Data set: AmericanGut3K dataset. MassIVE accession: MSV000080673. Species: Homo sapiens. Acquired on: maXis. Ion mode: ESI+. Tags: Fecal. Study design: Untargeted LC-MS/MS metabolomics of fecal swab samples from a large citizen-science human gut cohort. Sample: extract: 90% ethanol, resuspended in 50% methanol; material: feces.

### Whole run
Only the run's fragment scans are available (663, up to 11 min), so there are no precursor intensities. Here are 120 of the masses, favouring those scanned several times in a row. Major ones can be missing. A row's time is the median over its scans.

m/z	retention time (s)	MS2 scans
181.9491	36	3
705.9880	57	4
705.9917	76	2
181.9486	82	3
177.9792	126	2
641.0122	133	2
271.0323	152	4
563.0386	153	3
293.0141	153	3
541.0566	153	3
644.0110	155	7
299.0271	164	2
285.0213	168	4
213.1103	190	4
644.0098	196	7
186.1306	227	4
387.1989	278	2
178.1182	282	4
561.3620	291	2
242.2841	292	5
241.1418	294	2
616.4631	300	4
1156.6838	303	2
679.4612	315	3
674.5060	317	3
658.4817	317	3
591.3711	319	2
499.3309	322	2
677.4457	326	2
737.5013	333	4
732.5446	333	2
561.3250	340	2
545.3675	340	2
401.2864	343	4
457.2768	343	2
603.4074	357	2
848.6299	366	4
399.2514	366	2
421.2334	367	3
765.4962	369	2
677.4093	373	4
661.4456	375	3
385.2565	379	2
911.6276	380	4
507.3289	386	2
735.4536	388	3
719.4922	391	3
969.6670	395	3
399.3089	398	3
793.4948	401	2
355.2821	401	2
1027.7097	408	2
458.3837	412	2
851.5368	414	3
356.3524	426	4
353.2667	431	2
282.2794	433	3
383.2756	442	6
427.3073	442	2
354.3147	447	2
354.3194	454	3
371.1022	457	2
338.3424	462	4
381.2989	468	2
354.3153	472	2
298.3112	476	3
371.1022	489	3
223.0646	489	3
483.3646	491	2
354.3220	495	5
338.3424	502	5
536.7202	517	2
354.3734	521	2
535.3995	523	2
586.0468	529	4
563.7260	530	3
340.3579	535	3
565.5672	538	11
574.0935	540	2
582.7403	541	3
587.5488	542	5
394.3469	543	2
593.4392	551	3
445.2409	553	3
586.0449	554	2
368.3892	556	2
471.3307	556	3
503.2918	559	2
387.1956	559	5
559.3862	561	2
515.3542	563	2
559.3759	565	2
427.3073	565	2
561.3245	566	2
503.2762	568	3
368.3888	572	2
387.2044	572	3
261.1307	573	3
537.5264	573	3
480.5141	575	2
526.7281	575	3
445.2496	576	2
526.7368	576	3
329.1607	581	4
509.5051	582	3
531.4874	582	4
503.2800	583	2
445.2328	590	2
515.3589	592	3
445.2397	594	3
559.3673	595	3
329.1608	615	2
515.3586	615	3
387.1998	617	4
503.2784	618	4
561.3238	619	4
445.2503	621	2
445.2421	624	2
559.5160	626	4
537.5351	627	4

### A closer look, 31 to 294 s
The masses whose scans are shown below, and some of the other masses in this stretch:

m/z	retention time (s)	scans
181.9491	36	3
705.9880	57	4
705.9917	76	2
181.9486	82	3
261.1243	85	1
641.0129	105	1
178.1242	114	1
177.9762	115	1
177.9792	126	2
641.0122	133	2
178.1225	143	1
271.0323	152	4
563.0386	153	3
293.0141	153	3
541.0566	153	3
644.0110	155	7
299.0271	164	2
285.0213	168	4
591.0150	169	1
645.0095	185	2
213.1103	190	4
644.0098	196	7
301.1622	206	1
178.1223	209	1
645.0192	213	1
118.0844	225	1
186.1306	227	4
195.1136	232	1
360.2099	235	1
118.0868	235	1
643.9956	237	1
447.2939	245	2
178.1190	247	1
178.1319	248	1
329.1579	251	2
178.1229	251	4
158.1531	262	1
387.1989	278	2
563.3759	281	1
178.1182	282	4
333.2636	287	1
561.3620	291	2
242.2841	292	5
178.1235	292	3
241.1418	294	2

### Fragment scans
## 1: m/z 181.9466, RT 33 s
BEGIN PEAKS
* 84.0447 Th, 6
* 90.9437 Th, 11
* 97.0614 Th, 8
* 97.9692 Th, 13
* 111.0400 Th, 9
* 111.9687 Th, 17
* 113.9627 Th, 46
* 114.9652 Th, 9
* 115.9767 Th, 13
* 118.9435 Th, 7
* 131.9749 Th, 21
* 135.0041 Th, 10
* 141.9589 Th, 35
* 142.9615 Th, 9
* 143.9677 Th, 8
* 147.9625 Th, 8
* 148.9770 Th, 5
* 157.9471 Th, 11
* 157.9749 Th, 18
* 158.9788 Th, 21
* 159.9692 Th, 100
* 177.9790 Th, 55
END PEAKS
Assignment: Likely inorganic or metal-containing ion.

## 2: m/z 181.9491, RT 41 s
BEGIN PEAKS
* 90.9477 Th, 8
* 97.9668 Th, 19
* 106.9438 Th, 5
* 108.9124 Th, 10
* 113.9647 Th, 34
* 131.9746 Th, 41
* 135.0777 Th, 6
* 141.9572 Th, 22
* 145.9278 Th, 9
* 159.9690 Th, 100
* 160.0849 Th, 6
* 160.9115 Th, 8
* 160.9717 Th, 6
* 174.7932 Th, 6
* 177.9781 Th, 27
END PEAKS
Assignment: Likely inorganic or metal-containing ion.

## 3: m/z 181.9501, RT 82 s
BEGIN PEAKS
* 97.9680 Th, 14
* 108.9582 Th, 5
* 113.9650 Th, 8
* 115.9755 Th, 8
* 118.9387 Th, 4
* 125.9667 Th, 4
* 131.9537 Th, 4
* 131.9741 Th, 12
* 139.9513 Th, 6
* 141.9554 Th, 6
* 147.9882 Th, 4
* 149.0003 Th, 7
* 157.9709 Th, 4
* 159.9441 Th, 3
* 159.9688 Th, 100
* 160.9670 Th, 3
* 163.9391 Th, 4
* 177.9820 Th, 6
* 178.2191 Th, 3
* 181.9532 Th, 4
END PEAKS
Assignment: Likely inorganic or metal-containing ion.

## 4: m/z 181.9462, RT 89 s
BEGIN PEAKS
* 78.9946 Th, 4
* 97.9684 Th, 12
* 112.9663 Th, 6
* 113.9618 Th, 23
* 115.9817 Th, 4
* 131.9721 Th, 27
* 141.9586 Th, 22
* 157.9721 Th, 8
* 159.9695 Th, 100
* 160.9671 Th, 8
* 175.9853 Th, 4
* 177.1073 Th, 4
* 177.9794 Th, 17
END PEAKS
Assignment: Likely inorganic or metal-containing ion.

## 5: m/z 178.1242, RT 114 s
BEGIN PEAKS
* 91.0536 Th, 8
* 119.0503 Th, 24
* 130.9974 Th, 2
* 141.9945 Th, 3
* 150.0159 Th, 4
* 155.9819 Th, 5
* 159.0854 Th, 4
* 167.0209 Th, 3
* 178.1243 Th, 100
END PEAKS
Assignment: Precursor loses C3H9N to 119.0503.

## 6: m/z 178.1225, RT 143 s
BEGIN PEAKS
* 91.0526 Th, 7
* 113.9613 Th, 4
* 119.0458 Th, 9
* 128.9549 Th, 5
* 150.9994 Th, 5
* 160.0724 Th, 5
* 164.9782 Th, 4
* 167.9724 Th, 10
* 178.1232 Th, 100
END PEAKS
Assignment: The ion is C11H16NO+.

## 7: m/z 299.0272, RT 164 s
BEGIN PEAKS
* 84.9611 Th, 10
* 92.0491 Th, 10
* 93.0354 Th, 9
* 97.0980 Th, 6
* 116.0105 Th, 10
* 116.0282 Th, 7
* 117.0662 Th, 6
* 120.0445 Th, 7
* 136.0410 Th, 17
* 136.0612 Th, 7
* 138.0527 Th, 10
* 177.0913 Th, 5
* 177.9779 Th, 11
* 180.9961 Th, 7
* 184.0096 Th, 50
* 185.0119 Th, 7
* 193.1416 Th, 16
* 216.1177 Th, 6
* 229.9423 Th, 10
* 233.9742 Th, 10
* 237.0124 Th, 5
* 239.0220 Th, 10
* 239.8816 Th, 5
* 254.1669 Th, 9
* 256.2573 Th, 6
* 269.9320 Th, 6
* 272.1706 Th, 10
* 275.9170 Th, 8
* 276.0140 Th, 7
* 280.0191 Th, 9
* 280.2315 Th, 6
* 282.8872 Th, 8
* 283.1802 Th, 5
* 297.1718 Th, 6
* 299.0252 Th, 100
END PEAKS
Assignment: Best ion formula, uncertain: C10H11N4O3S2+.

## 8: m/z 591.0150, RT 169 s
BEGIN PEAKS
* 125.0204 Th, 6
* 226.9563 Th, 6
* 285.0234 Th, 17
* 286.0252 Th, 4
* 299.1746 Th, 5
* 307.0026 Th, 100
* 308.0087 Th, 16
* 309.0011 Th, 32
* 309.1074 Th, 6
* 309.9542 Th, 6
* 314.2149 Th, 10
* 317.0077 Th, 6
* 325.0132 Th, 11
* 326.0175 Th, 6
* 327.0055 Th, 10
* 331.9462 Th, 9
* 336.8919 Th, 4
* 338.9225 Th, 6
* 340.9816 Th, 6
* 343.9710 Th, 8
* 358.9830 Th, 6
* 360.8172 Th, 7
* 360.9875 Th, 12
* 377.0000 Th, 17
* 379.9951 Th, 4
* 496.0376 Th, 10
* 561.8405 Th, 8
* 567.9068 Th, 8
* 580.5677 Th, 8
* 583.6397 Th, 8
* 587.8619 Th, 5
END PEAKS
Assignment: The ion is C20H18Cl2N8NaO4S2+. This scan alone may not settle the call.

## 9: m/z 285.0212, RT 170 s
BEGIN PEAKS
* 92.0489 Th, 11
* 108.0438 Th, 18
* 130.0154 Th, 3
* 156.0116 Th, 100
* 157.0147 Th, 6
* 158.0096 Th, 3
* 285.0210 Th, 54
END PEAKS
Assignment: Level 2: Sulfachloropyridazine | C10H9ClN4O2S | [M+H]+ | Nc1ccc(S(=O)(=O)Nc2ccc(Cl)nn2)cc1 Alternative with the same formula: Sulfaclozine (Nc1ccc(S(=O)(=O)Nc2cncc(Cl)n2)cc1).
Peak assignments:
  92.0489 C6H6N+
  108.0438 C6H6NO+
  130.0154 C4H5ClN3+
  156.0116 C6H6NO2S+
  285.0210 C10H10ClN4O2S+ precursor

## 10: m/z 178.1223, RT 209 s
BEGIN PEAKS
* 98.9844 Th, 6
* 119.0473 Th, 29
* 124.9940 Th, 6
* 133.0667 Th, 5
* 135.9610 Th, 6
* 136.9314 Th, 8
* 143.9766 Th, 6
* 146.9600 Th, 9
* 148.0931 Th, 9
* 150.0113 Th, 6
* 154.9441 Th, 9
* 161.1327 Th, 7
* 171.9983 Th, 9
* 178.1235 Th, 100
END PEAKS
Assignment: Best ion formula, uncertain: C11H16NO+.

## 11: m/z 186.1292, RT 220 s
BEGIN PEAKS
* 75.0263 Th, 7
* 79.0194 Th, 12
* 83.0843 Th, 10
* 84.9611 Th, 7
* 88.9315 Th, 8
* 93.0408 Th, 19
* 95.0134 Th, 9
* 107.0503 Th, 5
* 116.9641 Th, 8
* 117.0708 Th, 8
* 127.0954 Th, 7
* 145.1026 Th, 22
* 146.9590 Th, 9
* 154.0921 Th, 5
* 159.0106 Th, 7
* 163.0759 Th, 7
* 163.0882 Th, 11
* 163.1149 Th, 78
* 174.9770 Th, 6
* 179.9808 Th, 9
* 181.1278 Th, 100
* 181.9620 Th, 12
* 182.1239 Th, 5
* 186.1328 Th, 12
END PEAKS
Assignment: Small ions: 83.0843 C6H11+.

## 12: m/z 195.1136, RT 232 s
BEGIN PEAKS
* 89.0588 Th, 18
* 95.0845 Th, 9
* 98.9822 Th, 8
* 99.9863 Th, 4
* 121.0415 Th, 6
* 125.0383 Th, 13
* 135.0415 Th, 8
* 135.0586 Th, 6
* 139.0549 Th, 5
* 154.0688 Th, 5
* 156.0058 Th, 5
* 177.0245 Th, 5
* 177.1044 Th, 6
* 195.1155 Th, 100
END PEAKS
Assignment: Small ions: 89.0588 C4H9O2+. Often a marker: 89.0588 (polyethylene glycol unit); isomers are possible. Ranked ion formulas (unconfirmed): C10H15N2O2+ 0.15.

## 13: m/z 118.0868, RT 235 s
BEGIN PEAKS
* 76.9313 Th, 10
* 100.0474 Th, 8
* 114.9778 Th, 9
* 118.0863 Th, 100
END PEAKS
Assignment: Best ion formula, uncertain: C5H12NO2+.

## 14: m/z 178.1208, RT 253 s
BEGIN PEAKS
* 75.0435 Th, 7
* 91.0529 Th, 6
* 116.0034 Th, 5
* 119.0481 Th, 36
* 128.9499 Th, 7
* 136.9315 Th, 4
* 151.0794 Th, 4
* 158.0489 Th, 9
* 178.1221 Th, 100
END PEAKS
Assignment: Precursor loses C3H9N to 119.0481.

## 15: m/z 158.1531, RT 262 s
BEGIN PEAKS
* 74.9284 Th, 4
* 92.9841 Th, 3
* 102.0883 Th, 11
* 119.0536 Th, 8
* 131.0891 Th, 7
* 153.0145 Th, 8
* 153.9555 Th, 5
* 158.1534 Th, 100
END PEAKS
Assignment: Best ion formula, uncertain: C9H20NO+. This scan alone may not settle the call.

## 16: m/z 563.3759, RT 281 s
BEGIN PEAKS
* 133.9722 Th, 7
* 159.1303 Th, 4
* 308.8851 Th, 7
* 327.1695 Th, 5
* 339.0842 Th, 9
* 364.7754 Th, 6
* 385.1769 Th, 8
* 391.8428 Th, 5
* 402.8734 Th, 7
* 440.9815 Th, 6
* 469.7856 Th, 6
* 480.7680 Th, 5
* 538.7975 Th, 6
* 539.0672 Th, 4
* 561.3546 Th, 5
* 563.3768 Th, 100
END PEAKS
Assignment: Best ion formula, uncertain: C27H56NaO10+. Another ion of the same compound would help confirm this.

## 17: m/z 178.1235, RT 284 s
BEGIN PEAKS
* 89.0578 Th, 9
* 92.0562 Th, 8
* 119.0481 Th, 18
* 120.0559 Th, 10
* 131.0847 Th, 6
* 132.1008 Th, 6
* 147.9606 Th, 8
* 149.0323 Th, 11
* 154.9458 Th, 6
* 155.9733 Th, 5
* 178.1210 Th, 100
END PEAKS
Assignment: The ion is C11H16NO+. This scan alone may not settle the call.

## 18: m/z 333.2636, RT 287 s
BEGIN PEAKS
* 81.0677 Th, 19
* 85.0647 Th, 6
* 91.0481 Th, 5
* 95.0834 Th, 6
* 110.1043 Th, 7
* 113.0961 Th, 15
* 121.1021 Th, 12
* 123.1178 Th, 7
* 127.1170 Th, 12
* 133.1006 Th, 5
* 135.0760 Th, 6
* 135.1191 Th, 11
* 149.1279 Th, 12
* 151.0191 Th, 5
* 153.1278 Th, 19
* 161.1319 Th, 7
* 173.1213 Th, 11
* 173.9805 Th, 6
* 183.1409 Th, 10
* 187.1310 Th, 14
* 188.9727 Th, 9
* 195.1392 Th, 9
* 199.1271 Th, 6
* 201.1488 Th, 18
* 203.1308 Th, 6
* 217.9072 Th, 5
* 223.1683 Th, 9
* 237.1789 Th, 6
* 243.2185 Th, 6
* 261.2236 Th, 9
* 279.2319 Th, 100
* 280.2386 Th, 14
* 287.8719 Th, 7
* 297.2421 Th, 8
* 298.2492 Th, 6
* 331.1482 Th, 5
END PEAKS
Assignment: Ion C18H37O5+, likely [M+H]+ of C18H36O5; structure open.
Peak assignments:
  85.0647 C5H9O+
  113.0961 C7H13O+
  133.1006 C10H13+
  153.1278 C10H17O+
  161.1319 C12H17+
  201.1488 C11H21O3+
  279.2319 C18H31O2+
  297.2421 C18H33O3+
Ranked candidates for C18H36O5 [M+H]+:
  9,10,13-trihydroxystearic acid, CCCCCC(O)CCC(O)C(O)CCCCCCCC(=O)O, p=8%
  Isophloionolic acid, O=C(O)CCCCCCCC(O)C(O)CCCCCCCCO, p=4%
  9,10,12-trihydroxyoctadecanoic acid, CCCCCCC(O)CC(O)C(O)CCCCCCCC(=O)O, p=4%
  other, p=84%

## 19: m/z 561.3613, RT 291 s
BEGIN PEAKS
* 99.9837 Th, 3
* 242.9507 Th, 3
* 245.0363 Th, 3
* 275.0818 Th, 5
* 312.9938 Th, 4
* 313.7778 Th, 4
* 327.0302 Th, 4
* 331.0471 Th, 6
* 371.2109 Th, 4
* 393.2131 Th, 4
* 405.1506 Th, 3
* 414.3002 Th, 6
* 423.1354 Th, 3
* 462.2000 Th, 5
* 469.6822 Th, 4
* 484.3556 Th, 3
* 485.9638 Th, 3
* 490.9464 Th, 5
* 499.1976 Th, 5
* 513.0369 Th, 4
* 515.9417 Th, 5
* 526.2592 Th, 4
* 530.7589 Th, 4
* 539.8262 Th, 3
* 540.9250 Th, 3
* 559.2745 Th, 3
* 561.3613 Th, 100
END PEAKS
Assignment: Best ion formula, uncertain: C27H54NaO10+. Another ion of the same compound would help confirm this.

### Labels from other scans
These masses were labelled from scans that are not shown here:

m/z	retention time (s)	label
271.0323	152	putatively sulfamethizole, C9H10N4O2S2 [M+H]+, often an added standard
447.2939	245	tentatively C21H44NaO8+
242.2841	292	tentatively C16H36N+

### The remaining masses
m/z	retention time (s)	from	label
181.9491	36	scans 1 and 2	probably an inorganic or metal-containing ion
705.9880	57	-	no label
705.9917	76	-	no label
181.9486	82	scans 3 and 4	probably an inorganic or metal-containing ion
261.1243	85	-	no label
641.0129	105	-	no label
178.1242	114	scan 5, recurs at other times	no label (perhaps background, or a peak's tail)
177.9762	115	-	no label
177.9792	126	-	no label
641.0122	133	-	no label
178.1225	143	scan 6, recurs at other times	probably C11H16NO+ (perhaps background, or a peak's tail)
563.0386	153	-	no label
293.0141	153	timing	probably [M+Na]+ of the molecule that gives 271.0323 (putatively sulfamethizole), often an added standard
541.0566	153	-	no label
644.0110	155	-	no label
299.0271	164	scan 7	tentatively C10H11N4O3S2+
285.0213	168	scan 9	putatively Sulfachloropyridazine or an isomer, C10H9ClN4O2S [M+H]+, often an added standard
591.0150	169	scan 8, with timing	probably [2M+Na]+ of the molecule that gives 285.0213 (putatively Sulfachloropyridazine or an isomer), often an added standard
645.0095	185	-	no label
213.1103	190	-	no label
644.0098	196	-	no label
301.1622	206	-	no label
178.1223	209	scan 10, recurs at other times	tentatively C11H16NO+ (perhaps background, or a peak's tail)
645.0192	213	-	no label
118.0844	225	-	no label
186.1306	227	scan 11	no label
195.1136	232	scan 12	no label
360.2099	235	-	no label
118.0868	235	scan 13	tentatively C5H12NO2+
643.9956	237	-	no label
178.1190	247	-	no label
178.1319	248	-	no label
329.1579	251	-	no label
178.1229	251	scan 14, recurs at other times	no label (perhaps background, or a peak's tail)
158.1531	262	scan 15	tentatively C9H20NO+
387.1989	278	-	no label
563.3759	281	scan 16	tentatively C27H56NaO10+
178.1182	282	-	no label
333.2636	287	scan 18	probably C18H36O5 [M+H]+
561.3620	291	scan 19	tentatively C27H54NaO10+
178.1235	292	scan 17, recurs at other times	probably C11H16NO+ (perhaps background, or a peak's tail)
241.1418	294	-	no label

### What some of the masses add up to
- At 152 s, 2 masses probably come from one molecule, putatively sulfamethizole (C9H10N4O2S2), often an added standard: 271.0323 [M+H]+ and 293.0141 [M+Na]+.
- At 168 s, 2 masses probably come from one molecule, putatively Sulfachloropyridazine or an isomer (C10H9ClN4O2S), often an added standard: 285.0213 [M+H]+ and 591.0150 [2M+Na]+.